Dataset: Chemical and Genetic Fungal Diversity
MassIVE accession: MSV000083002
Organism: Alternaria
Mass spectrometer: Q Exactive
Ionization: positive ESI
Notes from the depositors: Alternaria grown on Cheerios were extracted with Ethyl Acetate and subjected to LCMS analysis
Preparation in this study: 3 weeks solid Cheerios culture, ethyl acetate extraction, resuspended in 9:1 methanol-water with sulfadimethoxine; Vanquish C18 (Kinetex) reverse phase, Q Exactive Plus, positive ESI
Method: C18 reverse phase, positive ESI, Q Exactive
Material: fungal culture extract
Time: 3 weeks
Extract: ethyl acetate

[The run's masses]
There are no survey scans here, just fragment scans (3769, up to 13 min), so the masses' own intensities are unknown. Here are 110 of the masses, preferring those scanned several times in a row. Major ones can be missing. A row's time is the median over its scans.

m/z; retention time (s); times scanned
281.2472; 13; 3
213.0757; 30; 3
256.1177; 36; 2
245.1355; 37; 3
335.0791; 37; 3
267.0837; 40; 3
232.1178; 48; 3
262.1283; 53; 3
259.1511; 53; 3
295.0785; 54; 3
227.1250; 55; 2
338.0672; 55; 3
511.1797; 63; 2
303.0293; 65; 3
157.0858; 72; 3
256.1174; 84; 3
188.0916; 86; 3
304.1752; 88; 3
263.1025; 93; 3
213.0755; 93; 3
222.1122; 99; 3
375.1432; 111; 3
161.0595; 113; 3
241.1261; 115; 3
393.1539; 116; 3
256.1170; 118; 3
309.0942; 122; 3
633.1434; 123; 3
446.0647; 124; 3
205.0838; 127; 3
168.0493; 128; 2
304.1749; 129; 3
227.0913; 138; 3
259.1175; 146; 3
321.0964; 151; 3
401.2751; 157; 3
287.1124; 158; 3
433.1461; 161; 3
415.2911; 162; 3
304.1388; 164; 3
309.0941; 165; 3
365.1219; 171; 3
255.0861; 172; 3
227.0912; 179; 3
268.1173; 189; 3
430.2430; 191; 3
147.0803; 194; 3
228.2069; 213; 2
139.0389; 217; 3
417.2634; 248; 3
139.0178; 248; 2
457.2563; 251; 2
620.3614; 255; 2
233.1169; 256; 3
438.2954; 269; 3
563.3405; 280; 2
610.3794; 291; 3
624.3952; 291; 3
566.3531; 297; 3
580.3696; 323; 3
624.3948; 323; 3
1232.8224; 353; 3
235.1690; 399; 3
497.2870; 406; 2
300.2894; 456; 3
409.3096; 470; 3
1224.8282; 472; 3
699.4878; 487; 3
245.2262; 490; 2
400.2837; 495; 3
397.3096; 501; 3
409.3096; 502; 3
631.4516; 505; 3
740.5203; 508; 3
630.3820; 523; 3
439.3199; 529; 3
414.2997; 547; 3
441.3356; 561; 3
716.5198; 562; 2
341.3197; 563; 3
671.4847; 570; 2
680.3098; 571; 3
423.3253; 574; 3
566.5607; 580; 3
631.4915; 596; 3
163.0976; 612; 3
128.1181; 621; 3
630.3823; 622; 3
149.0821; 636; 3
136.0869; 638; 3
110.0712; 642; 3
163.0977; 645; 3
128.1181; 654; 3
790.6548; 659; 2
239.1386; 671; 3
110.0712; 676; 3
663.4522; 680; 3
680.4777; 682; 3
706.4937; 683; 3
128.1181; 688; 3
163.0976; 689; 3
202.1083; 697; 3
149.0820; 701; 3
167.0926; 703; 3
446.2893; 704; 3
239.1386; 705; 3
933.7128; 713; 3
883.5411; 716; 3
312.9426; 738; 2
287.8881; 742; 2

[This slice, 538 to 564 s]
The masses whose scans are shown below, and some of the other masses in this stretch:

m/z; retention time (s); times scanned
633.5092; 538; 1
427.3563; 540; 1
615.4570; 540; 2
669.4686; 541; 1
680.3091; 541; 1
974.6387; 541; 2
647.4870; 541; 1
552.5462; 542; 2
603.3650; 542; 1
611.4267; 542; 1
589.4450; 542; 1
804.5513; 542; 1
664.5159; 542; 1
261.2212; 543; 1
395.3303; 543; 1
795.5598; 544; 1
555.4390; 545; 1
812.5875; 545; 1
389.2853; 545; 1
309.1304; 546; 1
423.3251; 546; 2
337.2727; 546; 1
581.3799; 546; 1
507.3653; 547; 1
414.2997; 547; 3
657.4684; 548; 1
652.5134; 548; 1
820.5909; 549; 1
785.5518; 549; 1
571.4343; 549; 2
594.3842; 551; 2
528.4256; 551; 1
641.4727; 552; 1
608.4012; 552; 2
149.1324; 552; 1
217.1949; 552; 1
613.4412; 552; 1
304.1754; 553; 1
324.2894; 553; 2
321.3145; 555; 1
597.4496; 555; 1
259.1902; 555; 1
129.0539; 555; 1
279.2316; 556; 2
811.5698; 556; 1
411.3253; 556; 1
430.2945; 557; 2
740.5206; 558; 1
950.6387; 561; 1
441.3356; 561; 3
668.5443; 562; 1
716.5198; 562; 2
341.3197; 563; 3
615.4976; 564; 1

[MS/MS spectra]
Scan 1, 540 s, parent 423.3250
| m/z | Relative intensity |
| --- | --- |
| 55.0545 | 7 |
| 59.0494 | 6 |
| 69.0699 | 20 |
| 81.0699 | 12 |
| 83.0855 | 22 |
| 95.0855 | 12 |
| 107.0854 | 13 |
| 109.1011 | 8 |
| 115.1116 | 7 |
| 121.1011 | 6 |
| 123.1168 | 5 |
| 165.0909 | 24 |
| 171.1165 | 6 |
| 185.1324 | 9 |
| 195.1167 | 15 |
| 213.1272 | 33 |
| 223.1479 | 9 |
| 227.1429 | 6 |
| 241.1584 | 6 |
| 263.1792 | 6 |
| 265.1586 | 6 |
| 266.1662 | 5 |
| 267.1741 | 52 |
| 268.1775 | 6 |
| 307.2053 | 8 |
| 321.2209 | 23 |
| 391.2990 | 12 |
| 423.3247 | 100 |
Tentative composition C29H43O2+. (p = 0.64).
Fragment ions:
m/z 423.3247 precursor
m/z 391.2990 C28H39O+ loss of CH4O
m/z 321.2209 C23H29O+
m/z 307.2053 C22H27O+
m/z 267.1741 C19H23O+
m/z 265.1586 C19H21O+
m/z 263.1792 C20H23+
m/z 241.1584 C17H21O+
m/z 227.1429 C16H19O+
m/z 223.1479 C17H19+
m/z 213.1272 C15H17O+
m/z 195.1167 C15H15+
m/z 185.1324 C14H17+
m/z 171.1165 C13H15+
m/z 165.0909 C10H13O2+
m/z 123.1168 C9H15+
m/z 115.1116 C7H15O+
m/z 109.1011 C8H13+
m/z 107.0854 C8H11+
m/z 95.0855 C7H11+
m/z 83.0855 C6H11+
m/z 81.0699 C6H9+
m/z 69.0699 C5H9+
m/z 59.0494 C3H7O+
m/z 55.0545 C4H7+

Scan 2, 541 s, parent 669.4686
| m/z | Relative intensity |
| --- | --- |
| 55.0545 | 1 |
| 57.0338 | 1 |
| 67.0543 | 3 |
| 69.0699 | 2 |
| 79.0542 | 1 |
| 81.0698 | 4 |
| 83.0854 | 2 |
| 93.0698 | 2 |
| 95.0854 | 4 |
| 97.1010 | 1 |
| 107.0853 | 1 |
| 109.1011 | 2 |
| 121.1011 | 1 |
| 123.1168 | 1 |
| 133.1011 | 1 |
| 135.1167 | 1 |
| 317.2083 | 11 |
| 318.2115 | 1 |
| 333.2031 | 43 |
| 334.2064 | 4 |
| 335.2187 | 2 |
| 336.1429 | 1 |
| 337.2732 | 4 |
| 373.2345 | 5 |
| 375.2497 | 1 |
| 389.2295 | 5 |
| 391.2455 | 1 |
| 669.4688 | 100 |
Tentative composition C39H66NaO7+.
Fragment ions:
m/z 669.4688 precursor
m/z 389.2295 C21H34NaO5+
m/z 373.2345 C21H34NaO4+
m/z 337.2732 C21H37O3+
m/z 333.2031 C18H30NaO4+
m/z 317.2083 C18H30NaO3+
m/z 109.1011 C8H13+
m/z 95.0854 C7H11+
m/z 83.0854 C6H11+
m/z 81.0698 C6H9+
m/z 69.0699 C5H9+
m/z 67.0543 C5H7+

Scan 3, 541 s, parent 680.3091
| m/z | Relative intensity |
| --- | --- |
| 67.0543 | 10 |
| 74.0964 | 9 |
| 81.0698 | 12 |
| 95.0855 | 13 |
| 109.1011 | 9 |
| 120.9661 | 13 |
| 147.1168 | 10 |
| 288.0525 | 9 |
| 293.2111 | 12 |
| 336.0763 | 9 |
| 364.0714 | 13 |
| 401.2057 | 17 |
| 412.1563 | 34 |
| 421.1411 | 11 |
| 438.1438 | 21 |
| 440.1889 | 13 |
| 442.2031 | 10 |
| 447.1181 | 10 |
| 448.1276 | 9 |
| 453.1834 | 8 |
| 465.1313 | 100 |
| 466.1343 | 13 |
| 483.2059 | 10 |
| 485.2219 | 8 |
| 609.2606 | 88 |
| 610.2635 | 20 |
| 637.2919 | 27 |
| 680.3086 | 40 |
By mass alone: 147.1168 C11H15+, 109.1011 C8H13+, 95.0855 C7H11+, 81.0698 C6H9+, 74.0964 C4H12N+, 67.0543 C5H7+.

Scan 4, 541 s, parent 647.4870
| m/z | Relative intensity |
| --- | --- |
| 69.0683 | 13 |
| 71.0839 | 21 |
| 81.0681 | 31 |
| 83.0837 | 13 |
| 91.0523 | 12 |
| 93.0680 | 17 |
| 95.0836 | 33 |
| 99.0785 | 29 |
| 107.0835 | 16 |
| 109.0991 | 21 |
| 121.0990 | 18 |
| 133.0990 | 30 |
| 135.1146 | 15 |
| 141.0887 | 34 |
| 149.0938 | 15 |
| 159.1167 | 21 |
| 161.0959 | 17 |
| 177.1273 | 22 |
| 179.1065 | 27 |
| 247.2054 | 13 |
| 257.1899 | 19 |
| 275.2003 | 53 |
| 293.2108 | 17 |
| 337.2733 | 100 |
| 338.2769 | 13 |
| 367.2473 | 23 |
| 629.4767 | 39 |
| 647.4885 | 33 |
Tentative composition C39H67O7+. This ion alone may not settle the call.

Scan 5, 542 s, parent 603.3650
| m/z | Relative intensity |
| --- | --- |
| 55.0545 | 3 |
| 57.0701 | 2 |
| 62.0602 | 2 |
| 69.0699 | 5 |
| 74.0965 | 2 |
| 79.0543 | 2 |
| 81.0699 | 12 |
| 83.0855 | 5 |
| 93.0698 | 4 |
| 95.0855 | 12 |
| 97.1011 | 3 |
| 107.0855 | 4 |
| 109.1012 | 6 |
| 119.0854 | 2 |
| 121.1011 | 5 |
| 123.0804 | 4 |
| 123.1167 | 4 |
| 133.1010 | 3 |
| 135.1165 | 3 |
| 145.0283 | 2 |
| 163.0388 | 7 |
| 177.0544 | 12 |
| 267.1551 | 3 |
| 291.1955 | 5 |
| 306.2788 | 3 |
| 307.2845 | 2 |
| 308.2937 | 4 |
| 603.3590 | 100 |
By mass alone: 135.1165 C10H15+, 133.1010 C10H13+, 123.1167 C9H15+, 123.0804 C8H11O+, 119.0854 C9H11+, 109.1012 C8H13+, 107.0855 C8H11+, 97.1011 C7H13+, 95.0855 C7H11+, 93.0698 C7H9+, 83.0855 C6H11+, 81.0699 C6H9+, 79.0543 C6H7+, 74.0965 C4H12N+, 69.0699 C5H9+, 62.0602 C2H8NO+, 57.0701 C4H9+, 55.0545 C4H7+.

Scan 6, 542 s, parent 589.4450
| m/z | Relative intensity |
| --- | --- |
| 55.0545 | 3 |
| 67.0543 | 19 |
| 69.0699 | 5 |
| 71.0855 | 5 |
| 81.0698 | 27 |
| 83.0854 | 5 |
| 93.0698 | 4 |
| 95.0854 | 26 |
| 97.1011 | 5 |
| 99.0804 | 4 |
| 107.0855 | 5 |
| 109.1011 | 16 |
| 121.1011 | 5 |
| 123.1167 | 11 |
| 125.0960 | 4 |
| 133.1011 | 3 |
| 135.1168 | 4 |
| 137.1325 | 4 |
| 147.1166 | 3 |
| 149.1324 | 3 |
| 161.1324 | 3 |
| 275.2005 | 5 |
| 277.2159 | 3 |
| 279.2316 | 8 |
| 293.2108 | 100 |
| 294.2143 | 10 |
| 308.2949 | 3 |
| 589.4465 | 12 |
Ion formula C36H61O6+; adduct and structure open. (p = 0.99).
Fragment ions:
m/z 589.4465 precursor
m/z 293.2108 C18H29O3+
m/z 279.2316 C18H31O2+
m/z 275.2005 C18H27O2+
m/z 137.1325 C10H17+
m/z 125.0960 C8H13O+
m/z 123.1167 C9H15+
m/z 109.1011 C8H13+
m/z 107.0855 C8H11+
m/z 99.0804 C6H11O+
m/z 97.1011 C7H13+
m/z 95.0854 C7H11+
m/z 93.0698 C7H9+
m/z 83.0854 C6H11+
m/z 81.0698 C6H9+
m/z 71.0855 C5H11+
m/z 69.0699 C5H9+
m/z 67.0543 C5H7+

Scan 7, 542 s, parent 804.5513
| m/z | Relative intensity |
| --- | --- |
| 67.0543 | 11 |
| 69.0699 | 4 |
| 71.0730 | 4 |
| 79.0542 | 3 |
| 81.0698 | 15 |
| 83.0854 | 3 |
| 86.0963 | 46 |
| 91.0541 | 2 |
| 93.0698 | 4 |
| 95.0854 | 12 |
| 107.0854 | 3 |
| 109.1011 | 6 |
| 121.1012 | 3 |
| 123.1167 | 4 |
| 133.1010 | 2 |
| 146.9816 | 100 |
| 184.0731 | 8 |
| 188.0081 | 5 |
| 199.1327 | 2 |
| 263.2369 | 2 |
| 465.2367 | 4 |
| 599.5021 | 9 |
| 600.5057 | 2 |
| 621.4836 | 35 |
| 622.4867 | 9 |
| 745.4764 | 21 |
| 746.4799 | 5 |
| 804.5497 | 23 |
A weak lead: PC 36:4, C44H80NO8P, [M+Na]+. (p = 0.60).
Fragment ions:
m/z 804.5497 precursor
m/z 745.4764 C41H71NaO8P+ loss of C3H9N
m/z 188.0081 C4H8NNaO4P+
m/z 146.9816 C2H5NaO4P+
m/z 109.1011 C8H13+
m/z 95.0854 C7H11+
m/z 93.0698 C7H9+
m/z 86.0963 C5H12N+
m/z 81.0698 C6H9+
m/z 67.0543 C5H7+

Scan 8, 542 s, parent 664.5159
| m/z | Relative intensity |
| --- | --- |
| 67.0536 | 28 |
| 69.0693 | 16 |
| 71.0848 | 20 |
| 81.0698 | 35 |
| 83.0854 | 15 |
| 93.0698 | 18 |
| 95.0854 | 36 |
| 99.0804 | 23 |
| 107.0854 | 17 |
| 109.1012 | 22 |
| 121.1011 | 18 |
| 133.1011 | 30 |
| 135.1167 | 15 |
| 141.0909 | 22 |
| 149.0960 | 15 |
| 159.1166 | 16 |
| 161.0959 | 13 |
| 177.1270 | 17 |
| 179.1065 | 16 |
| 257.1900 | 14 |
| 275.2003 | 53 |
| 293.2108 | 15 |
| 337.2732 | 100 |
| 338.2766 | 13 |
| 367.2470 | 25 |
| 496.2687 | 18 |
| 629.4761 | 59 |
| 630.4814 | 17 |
By mass alone: 159.1166 C12H15+, 149.0960 C10H13O+, 141.0909 C8H13O2+, 135.1167 C10H15+, 133.1011 C10H13+, 109.1012 C8H13+, 107.0854 C8H11+, 99.0804 C6H11O+, 95.0854 C7H11+, 93.0698 C7H9+, 83.0854 C6H11+, 81.0698 C6H9+, 69.0693 C5H9+, 67.0536 C5H7+. Ranked ion formulas (unconfirmed): C39H70NO7+, score 0.15. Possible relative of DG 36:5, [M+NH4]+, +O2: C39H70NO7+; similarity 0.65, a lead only.

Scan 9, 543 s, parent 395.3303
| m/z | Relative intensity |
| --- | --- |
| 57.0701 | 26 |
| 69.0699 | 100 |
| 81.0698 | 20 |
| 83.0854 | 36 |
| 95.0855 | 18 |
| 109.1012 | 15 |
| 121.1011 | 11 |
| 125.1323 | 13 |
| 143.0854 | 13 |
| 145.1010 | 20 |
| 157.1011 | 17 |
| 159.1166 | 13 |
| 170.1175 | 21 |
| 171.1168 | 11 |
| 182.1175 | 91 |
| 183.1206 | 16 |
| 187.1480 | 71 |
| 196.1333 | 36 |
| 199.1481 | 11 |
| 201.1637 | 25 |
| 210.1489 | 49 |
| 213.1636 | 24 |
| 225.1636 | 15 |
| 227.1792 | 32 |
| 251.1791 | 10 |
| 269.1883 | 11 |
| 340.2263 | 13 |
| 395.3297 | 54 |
Ion formula C28H43O+; adduct and structure open. (p = 0.93). Class: Steroids and steroid derivatives. This scan alone may not settle the call.
Fragment ions:
m/z 395.3297 precursor
m/z 251.1791 C19H23+
m/z 227.1792 C17H23+
m/z 225.1636 C17H21+
m/z 213.1636 C16H21+
m/z 201.1637 C15H21+
m/z 199.1481 C15H19+
m/z 187.1480 C14H19+
m/z 171.1168 C13H15+
m/z 159.1166 C12H15+
m/z 157.1011 C12H13+
m/z 145.1010 C11H13+
m/z 143.0854 C11H11+
m/z 125.1323 C9H17+
m/z 109.1012 C8H13+
m/z 95.0855 C7H11+
m/z 83.0854 C6H11+
m/z 81.0698 C6H9+
m/z 69.0699 C5H9+
m/z 57.0701 C4H9+

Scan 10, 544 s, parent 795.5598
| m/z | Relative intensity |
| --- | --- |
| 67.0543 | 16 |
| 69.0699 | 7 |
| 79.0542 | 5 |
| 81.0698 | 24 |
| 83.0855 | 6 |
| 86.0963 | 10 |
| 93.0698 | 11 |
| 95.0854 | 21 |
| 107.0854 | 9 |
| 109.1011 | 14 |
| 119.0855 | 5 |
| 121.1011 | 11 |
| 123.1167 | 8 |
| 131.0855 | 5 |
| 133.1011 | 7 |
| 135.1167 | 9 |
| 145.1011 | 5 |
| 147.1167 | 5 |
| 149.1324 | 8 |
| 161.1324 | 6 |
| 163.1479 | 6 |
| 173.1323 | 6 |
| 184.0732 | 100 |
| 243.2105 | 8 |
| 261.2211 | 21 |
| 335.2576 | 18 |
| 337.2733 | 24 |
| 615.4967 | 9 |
Tentative composition C42H81N2NaO8P+. This ion alone may not settle the call. (p = 0.82).
Fragment ions:
m/z 261.2211 C18H29O+
m/z 243.2105 C18H27+
m/z 173.1323 C13H17+
m/z 163.1479 C12H19+
m/z 161.1324 C12H17+
m/z 149.1324 C11H17+
m/z 147.1167 C11H15+
m/z 145.1011 C11H13+
m/z 135.1167 C10H15+
m/z 133.1011 C10H13+
m/z 131.0855 C10H11+
m/z 123.1167 C9H15+
m/z 119.0855 C9H11+
m/z 109.1011 C8H13+
m/z 107.0854 C8H11+
m/z 95.0854 C7H11+
m/z 93.0698 C7H9+
m/z 86.0963 C5H12N+
m/z 83.0855 C6H11+
m/z 81.0698 C6H9+
m/z 79.0542 C6H7+
m/z 69.0699 C5H9+
m/z 67.0543 C5H7+

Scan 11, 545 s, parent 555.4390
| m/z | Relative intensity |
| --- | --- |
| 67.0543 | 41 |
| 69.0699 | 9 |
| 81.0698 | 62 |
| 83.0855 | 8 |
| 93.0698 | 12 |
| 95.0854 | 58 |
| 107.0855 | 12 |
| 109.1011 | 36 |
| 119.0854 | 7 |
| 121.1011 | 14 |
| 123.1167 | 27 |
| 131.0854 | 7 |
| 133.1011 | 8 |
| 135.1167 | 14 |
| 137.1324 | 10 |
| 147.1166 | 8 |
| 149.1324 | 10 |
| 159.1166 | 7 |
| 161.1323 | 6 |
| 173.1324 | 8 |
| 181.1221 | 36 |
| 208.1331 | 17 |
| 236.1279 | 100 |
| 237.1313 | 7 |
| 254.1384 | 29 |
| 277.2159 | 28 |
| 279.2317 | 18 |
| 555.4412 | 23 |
By mass alone: 173.1324 C13H17+, 161.1323 C12H17+, 159.1166 C12H15+, 149.1324 C11H17+, 147.1166 C11H15+, 137.1324 C10H17+, 135.1167 C10H15+, 133.1011 C10H13+, 131.0854 C10H11+, 123.1167 C9H15+, 119.0854 C9H11+, 109.1011 C8H13+, 107.0855 C8H11+, 95.0854 C7H11+, 93.0698 C7H9+, 83.0855 C6H11+, 81.0698 C6H9+, 69.0699 C5H9+, 67.0543 C5H7+.

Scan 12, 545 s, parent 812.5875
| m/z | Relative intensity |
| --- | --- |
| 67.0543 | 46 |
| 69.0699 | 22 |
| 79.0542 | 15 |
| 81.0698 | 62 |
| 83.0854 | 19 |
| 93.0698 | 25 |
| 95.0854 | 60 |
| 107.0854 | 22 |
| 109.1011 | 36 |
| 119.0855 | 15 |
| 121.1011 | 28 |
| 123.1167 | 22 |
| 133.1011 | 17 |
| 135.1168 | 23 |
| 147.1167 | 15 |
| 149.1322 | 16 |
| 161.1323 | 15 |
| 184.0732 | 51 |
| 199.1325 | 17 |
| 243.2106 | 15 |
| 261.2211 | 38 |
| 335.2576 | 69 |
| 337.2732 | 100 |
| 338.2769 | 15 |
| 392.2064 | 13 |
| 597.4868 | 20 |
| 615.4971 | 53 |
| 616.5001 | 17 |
By mass alone: 161.1323 C12H17+, 149.1322 C11H17+, 147.1167 C11H15+, 135.1168 C10H15+, 133.1011 C10H13+, 123.1167 C9H15+, 119.0855 C9H11+, 109.1011 C8H13+, 107.0854 C8H11+, 95.0854 C7H11+, 93.0698 C7H9+, 83.0854 C6H11+, 81.0698 C6H9+, 79.0542 C6H7+, 69.0699 C5H9+, 67.0543 C5H7+.

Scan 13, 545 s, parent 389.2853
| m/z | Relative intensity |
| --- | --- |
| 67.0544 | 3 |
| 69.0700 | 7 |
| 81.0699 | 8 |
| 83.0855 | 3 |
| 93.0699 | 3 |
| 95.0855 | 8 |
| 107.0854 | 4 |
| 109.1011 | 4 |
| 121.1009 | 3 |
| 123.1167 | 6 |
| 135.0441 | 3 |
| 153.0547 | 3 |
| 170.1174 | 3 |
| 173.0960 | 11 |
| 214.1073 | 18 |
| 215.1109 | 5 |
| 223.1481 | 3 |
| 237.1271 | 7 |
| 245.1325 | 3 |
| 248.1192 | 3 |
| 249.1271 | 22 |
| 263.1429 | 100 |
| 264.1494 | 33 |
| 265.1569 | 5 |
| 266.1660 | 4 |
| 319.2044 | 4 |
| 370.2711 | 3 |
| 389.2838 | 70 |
By mass alone: 123.1167 C9H15+, 95.0855 C7H11+, 81.0699 C6H9+, 69.0700 C5H9+.

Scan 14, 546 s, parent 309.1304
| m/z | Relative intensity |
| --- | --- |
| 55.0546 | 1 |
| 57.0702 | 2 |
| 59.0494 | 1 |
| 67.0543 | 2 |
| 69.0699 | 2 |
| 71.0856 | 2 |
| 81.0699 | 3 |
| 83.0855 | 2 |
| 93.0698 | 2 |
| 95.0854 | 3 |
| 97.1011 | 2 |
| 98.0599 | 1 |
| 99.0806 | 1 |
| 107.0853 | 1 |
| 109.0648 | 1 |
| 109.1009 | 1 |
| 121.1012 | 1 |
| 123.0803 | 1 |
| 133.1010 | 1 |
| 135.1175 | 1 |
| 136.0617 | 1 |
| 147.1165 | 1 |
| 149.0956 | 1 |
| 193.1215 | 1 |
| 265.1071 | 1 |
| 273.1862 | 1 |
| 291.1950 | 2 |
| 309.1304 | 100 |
Ion C14H22NaO6+, likely [M+Na]+ of C14H22O6; structure open. (p = 0.76).
Fragment ions:
m/z 309.1304 precursor
m/z 193.1215 C12H17O2+
m/z 149.0956 C10H13O+
m/z 147.1165 C11H15+
m/z 135.1175 C10H15+
m/z 133.1010 C10H13+
m/z 123.0803 C8H11O+
m/z 109.1009 C8H13+
m/z 109.0648 C7H9O+
m/z 107.0853 C8H11+
m/z 99.0806 C6H11O+
m/z 97.1011 C7H13+
m/z 95.0854 C7H11+
m/z 93.0698 C7H9+
m/z 83.0855 C6H11+
m/z 81.0699 C6H9+
m/z 71.0856 C5H11+
m/z 69.0699 C5H9+
m/z 67.0543 C5H7+
m/z 59.0494 C3H7O+
m/z 57.0702 C4H9+
m/z 55.0546 C4H7+

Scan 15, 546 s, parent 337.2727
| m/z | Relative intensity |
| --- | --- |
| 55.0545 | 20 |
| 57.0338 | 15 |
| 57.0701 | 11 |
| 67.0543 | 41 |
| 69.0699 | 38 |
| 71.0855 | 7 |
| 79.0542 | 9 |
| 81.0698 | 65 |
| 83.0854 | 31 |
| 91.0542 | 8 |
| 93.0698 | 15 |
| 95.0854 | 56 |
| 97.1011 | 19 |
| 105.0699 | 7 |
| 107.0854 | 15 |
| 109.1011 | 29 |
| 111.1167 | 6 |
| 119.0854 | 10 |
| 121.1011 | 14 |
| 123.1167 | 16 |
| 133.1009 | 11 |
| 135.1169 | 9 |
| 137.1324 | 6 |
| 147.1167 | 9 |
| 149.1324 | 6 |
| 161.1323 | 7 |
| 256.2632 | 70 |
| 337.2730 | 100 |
Ion formula C21H37O3+; adduct and structure open. (p = 0.99).
Fragment ions:
m/z 337.2730 precursor
m/z 161.1323 C12H17+
m/z 149.1324 C11H17+
m/z 147.1167 C11H15+
m/z 137.1324 C10H17+
m/z 135.1169 C10H15+
m/z 133.1009 C10H13+
m/z 123.1167 C9H15+
m/z 119.0854 C9H11+
m/z 111.1167 C8H15+
m/z 109.1011 C8H13+
m/z 107.0854 C8H11+
m/z 105.0699 C8H9+
m/z 97.1011 C7H13+
m/z 95.0854 C7H11+
m/z 93.0698 C7H9+
m/z 91.0542 C7H7+
m/z 83.0854 C6H11+
m/z 81.0698 C6H9+
m/z 79.0542 C6H7+
m/z 71.0855 C5H11+
m/z 69.0699 C5H9+
m/z 67.0543 C5H7+
m/z 57.0701 C4H9+
m/z 57.0338 C3H5O+
m/z 55.0545 C4H7+

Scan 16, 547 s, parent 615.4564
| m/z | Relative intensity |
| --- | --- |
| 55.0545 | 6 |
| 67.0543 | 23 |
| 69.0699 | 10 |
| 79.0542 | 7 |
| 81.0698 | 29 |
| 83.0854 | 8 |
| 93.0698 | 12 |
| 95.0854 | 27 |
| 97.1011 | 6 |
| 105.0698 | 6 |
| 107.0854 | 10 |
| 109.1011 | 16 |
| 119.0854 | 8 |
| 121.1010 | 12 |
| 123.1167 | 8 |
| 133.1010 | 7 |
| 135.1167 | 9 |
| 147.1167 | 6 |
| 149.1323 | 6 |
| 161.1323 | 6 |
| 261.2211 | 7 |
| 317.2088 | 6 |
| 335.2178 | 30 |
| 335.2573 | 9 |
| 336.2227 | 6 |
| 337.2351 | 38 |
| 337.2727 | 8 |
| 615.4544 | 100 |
By mass alone: 161.1323 C12H17+, 149.1323 C11H17+, 147.1167 C11H15+, 135.1167 C10H15+, 133.1010 C10H13+, 123.1167 C9H15+, 119.0854 C9H11+, 109.1011 C8H13+, 107.0854 C8H11+, 105.0698 C8H9+, 97.1011 C7H13+, 95.0854 C7H11+, 93.0698 C7H9+, 83.0854 C6H11+, 81.0698 C6H9+, 79.0542 C6H7+, 69.0699 C5H9+, 67.0543 C5H7+, 55.0545 C4H7+.

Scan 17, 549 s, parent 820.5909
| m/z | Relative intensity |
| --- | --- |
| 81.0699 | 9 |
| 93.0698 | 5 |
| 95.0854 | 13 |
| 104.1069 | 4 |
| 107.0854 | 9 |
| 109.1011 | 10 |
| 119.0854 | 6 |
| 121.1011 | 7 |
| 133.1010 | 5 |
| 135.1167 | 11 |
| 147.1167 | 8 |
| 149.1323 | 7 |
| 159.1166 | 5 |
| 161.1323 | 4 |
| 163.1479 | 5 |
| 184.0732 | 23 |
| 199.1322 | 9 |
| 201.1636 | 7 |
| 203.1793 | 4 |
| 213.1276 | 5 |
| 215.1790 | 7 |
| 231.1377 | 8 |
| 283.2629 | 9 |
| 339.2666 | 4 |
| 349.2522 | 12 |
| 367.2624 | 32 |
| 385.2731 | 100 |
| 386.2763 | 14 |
Ion C47H82NO10+, likely [M+NH4]+ of C47H78O10; structure open. (p = 0.92).
Fragment ions:
m/z 385.2731 C25H37O3+
m/z 367.2624 C25H35O2+
m/z 349.2522 C25H33O+
m/z 339.2666 C24H35O+
m/z 283.2629 C18H35O2+
m/z 231.1377 C15H19O2+
m/z 215.1790 C16H23+
m/z 213.1276 C15H17O+
m/z 203.1793 C15H23+
m/z 201.1636 C15H21+
m/z 199.1322 C11H19O3+
m/z 163.1479 C12H19+
m/z 161.1323 C12H17+
m/z 159.1166 C12H15+
m/z 149.1323 C11H17+
m/z 147.1167 C11H15+
m/z 135.1167 C10H15+
m/z 133.1010 C10H13+
m/z 119.0854 C9H11+
m/z 109.1011 C8H13+
m/z 107.0854 C8H11+
m/z 95.0854 C7H11+
m/z 93.0698 C7H9+
m/z 81.0699 C6H9+

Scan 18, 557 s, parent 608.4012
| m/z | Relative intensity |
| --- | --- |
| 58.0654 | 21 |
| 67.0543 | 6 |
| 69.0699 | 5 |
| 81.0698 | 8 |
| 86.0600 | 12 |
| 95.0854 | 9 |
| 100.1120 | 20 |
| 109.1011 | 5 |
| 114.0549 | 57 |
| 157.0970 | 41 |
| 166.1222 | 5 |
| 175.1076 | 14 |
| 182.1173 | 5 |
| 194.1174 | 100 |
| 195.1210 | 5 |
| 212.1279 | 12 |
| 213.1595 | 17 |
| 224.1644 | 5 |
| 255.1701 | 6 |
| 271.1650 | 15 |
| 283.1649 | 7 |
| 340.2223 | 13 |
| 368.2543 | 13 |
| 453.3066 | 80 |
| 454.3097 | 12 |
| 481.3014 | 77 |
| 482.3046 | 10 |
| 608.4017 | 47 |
Ion C31H54N5O7+, likely [M+H]+ of C31H53N5O7; structure open. (p = 1.00). Class: Peptidomimetics.
Fragment ions:
m/z 608.4017 precursor
m/z 481.3014 C24H41N4O6+
m/z 453.3066 C23H41N4O5+
m/z 368.2543 C19H34N3O4+
m/z 340.2223 C17H30N3O4+
m/z 283.1649 C14H23N2O4+
m/z 271.1650 C13H23N2O4+
m/z 255.1701 C13H23N2O3+
m/z 224.1644 C13H22NO2+
m/z 213.1595 C11H21N2O2+
m/z 212.1279 C11H18NO3+
m/z 194.1174 C11H16NO2+
m/z 182.1173 C10H16NO2+
m/z 175.1076 C7H15N2O3+
m/z 166.1222 C10H16NO+
m/z 157.0970 C7H13N2O2+
m/z 114.0549 C5H8NO2+
m/z 109.1011 C8H13+
m/z 100.1120 C6H14N+
m/z 95.0854 C7H11+
m/z 86.0600 C4H8NO+
m/z 81.0698 C6H9+
m/z 69.0699 C5H9+
m/z 67.0543 C5H7+
m/z 58.0654 C3H8N+
Structure candidates for C31H53N5O7 [M+H]+, most likely first:
0.07 CCC(C)C1NC(=O)C2CCCN2C(=O)C(C(C)CC)OC(=O)CCNC(=O)C(C)N(C)C(=O)C(C(C)CC)N(C)C1=O
0.06 CCC(C)C1N=C(O)C2CCCN2C(=O)C(CC(C)C)OC(=O)CCN=C(O)C(C)N(C)C(=O)C(C(C)CC)N(C)C1=O
0.87 not listed

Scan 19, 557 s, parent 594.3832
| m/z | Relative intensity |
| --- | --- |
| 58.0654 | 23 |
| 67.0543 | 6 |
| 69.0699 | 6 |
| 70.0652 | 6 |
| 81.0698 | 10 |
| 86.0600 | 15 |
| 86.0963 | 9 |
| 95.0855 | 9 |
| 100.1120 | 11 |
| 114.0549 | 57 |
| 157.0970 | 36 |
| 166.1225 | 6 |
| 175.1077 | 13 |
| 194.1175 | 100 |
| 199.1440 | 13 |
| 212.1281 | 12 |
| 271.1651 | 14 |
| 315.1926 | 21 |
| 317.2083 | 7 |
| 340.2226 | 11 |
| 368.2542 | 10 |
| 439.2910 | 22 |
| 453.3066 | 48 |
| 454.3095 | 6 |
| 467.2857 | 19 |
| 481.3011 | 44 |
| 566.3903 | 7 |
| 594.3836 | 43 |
Ion C30H52N5O7+, likely [M+H]+ of C30H51N5O7; structure open. (p = 0.97). Class: Peptidomimetics.
Fragment ions:
m/z 594.3836 precursor
m/z 566.3903 C29H52N5O6+ loss of CO
m/z 481.3011 C24H41N4O6+
m/z 467.2857 C23H39N4O6+
m/z 453.3066 C23H41N4O5+
m/z 439.2910 C22H39N4O5+
m/z 368.2542 C19H34N3O4+
m/z 340.2226 C17H30N3O4+
m/z 315.1926 C18H25N3O2+•
m/z 271.1651 C13H23N2O4+
m/z 212.1281 C11H18NO3+
m/z 199.1440 C10H19N2O2+
m/z 194.1175 C11H16NO2+
m/z 175.1077 C7H15N2O3+
m/z 166.1225 C10H16NO+
m/z 157.0970 C7H13N2O2+
m/z 114.0549 C5H8NO2+
m/z 100.1120 C6H14N+
m/z 95.0855 C7H11+
m/z 86.0963 C5H12N+
m/z 86.0600 C4H8NO+
m/z 81.0698 C6H9+
m/z 70.0652 C4H8N+
m/z 69.0699 C5H9+
m/z 67.0543 C5H7+
m/z 58.0654 C3H8N+
Structure candidates for C30H51N5O7 [M+H]+, most likely first:
0.10 Destruxin B, CCC(C)C1N=C(O)C2CCCN2C(=O)C(CC(C)C)OC(=O)CCN=C(O)C(C)N(C)C(=O)C(C(C)C)N(C)C1=O
0.05 Bursaphelocide-B, CCC(C)C1N=C(O)C2CCCN2C(=O)C(C(C)CC)OC(=O)CCN=C(O)C(C)N(C)C(=O)C(C(C)C)N(C)C1=O
0.85 not listed

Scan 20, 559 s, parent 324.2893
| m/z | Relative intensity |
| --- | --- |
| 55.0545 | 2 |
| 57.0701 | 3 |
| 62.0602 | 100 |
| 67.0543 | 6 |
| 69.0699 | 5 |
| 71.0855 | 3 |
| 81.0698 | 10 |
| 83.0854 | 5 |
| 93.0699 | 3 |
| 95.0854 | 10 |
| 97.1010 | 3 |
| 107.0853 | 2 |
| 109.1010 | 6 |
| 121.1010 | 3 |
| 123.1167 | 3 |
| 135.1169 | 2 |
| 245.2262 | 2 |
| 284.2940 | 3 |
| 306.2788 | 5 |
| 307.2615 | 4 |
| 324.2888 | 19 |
Ion formula C20H38NO2+; adduct and structure open. (p = 1.00). Class: Organonitrogen compounds.
Fragment ions:
m/z 324.2888 precursor
m/z 306.2788 C20H36NO+ loss of H2O
m/z 109.1010 C8H13+
m/z 95.0854 C7H11+
m/z 83.0854 C6H11+
m/z 81.0698 C6H9+
m/z 69.0699 C5H9+
m/z 67.0543 C5H7+
m/z 62.0602 C2H8NO+

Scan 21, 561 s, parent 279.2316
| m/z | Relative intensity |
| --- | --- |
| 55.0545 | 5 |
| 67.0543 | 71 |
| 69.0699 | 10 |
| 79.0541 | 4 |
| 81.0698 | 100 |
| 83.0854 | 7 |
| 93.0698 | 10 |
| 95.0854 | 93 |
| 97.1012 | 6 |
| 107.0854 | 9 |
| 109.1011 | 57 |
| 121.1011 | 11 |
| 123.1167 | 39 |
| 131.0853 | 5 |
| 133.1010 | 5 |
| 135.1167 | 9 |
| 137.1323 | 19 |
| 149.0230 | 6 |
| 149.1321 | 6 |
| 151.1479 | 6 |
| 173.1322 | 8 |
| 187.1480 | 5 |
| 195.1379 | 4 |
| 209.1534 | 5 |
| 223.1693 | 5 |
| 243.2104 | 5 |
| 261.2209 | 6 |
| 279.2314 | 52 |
Ion formula C18H31O2+; adduct and structure open. (p = 1.00). Class: Fatty Acyls.
Fragment ions:
m/z 279.2314 precursor
m/z 261.2209 C18H29O+ loss of H2O
m/z 243.2104 C18H27+ loss of 2 H2O
m/z 223.1693 C14H23O2+ loss of C4H8
m/z 209.1534 C13H21O2+ loss of C5H10
m/z 195.1379 C12H19O2+ loss of C6H12
m/z 151.1479 C11H19+
m/z 149.1321 C11H17+
m/z 137.1323 C10H17+
m/z 135.1167 C10H15+
m/z 133.1010 C10H13+
m/z 131.0853 C10H11+
m/z 123.1167 C9H15+
m/z 109.1011 C8H13+
m/z 107.0854 C8H11+
m/z 97.1012 C7H13+
m/z 95.0854 C7H11+
m/z 93.0698 C7H9+
m/z 83.0854 C6H11+
m/z 81.0698 C6H9+
m/z 79.0541 C6H7+
m/z 69.0699 C5H9+
m/z 67.0543 C5H7+
m/z 55.0545 C4H7+

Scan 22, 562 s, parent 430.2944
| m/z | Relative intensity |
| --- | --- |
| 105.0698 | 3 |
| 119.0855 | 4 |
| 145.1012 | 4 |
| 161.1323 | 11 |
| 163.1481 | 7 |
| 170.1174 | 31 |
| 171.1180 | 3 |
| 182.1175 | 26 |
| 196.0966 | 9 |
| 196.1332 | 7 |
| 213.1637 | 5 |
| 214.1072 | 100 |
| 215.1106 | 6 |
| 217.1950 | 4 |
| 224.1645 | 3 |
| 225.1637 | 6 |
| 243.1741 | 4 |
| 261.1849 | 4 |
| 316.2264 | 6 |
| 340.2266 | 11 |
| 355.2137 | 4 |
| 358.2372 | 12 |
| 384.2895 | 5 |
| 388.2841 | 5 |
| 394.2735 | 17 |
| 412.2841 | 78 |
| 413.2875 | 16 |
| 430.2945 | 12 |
Level 2: C26H39NO4 | [M+H]+ | CCC(C)c1c(O)c(C(=O)C2C3C(C)CC(C)CC3C=CC2C2(C)OC2C)c(O)n1C.
Fragment ions:
m/z 430.2945 precursor
m/z 412.2841 C26H38NO3+ loss of H2O
m/z 394.2735 C26H36NO2+ loss of 2 H2O
m/z 388.2841 C24H38NO3+ loss of C2H2O
m/z 384.2895 C25H38NO2+ loss of CH2O2
m/z 358.2372 C22H32NO3+ loss of C4H8O
m/z 340.2266 C22H30NO2+ loss of C4H10O2
m/z 316.2264 C20H30NO2+
m/z 261.1849 C17H25O2+
m/z 243.1741 C17H23O+
m/z 225.1637 C17H21+
m/z 224.1645 C13H22NO2+
m/z 217.1950 C16H25+
m/z 214.1072 C10H16NO4+
m/z 213.1637 C16H21+
m/z 196.1332 C11H18NO2+
m/z 196.0966 C10H14NO3+
m/z 182.1175 C10H16NO2+
m/z 170.1174 C9H16NO2+
m/z 163.1481 C12H19+
m/z 161.1323 C12H17+
m/z 145.1012 C11H13+
m/z 119.0855 C9H11+
m/z 105.0698 C8H9+

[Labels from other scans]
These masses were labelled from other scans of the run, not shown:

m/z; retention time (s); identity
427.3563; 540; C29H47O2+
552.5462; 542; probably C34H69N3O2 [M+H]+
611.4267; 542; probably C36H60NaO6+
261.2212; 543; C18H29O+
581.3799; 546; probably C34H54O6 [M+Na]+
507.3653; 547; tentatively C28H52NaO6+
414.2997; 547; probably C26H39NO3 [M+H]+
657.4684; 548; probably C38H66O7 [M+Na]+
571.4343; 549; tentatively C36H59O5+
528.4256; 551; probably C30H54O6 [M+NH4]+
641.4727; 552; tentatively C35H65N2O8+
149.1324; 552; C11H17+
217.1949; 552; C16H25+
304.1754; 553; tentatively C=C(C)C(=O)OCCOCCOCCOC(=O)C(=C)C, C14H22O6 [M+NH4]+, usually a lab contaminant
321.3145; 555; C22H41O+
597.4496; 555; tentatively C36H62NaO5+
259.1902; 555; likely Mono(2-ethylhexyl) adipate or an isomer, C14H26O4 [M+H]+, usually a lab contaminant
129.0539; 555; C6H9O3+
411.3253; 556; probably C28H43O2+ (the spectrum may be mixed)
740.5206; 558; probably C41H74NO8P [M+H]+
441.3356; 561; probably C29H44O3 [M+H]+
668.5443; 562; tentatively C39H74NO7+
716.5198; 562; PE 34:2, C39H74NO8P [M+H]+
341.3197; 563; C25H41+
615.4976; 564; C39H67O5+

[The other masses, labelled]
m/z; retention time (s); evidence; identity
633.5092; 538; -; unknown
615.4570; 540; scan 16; unknown
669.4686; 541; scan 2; tentatively C39H66NaO7+
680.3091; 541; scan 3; unknown
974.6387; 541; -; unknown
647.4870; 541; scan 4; tentatively C39H67O7+
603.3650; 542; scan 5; unknown
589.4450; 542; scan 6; C36H61O6+
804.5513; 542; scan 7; tentatively PC 36:4, C44H80NO8P [M+Na]+
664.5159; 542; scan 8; unknown
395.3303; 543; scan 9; probably C28H43O+
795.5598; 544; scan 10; tentatively C42H81N2NaO8P+
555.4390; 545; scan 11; unknown
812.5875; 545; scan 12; unknown
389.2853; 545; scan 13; unknown
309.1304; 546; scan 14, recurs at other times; probably C14H22O6 [M+Na]+ (perhaps background, or a peak's tail)
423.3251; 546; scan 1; tentatively C29H43O2+
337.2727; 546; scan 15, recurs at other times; C21H37O3+ (perhaps background, or a peak's tail)
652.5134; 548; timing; probably [M+NH4]+ of the molecule that gives 657.4684 (C38H66O7)
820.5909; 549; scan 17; probably C47H78O10 [M+NH4]+
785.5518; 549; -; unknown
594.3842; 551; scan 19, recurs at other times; probably C30H51N5O7 [M+H]+ (perhaps background, or a peak's tail)
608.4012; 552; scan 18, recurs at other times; probably C31H53N5O7 [M+H]+ (perhaps background, or a peak's tail)
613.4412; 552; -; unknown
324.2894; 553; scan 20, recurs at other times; C20H38NO2+ (perhaps background, or a peak's tail)
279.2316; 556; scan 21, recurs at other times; C18H31O2+ (perhaps background, or a peak's tail)
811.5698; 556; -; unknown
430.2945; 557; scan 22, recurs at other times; putatively CCC(C)c1c(O)c(C(=O)C2C3C(C)CC(C)CC3C=CC2C2(C)OC2C)c(O)n1C, C26H39NO4 [M+H]+ (perhaps background, or a peak's tail)
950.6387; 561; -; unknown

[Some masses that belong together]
- At 548 s, 2 masses probably come from one molecule, C38H66O7: 657.4684 [M+Na]+ and 652.5134 [M+NH4]+.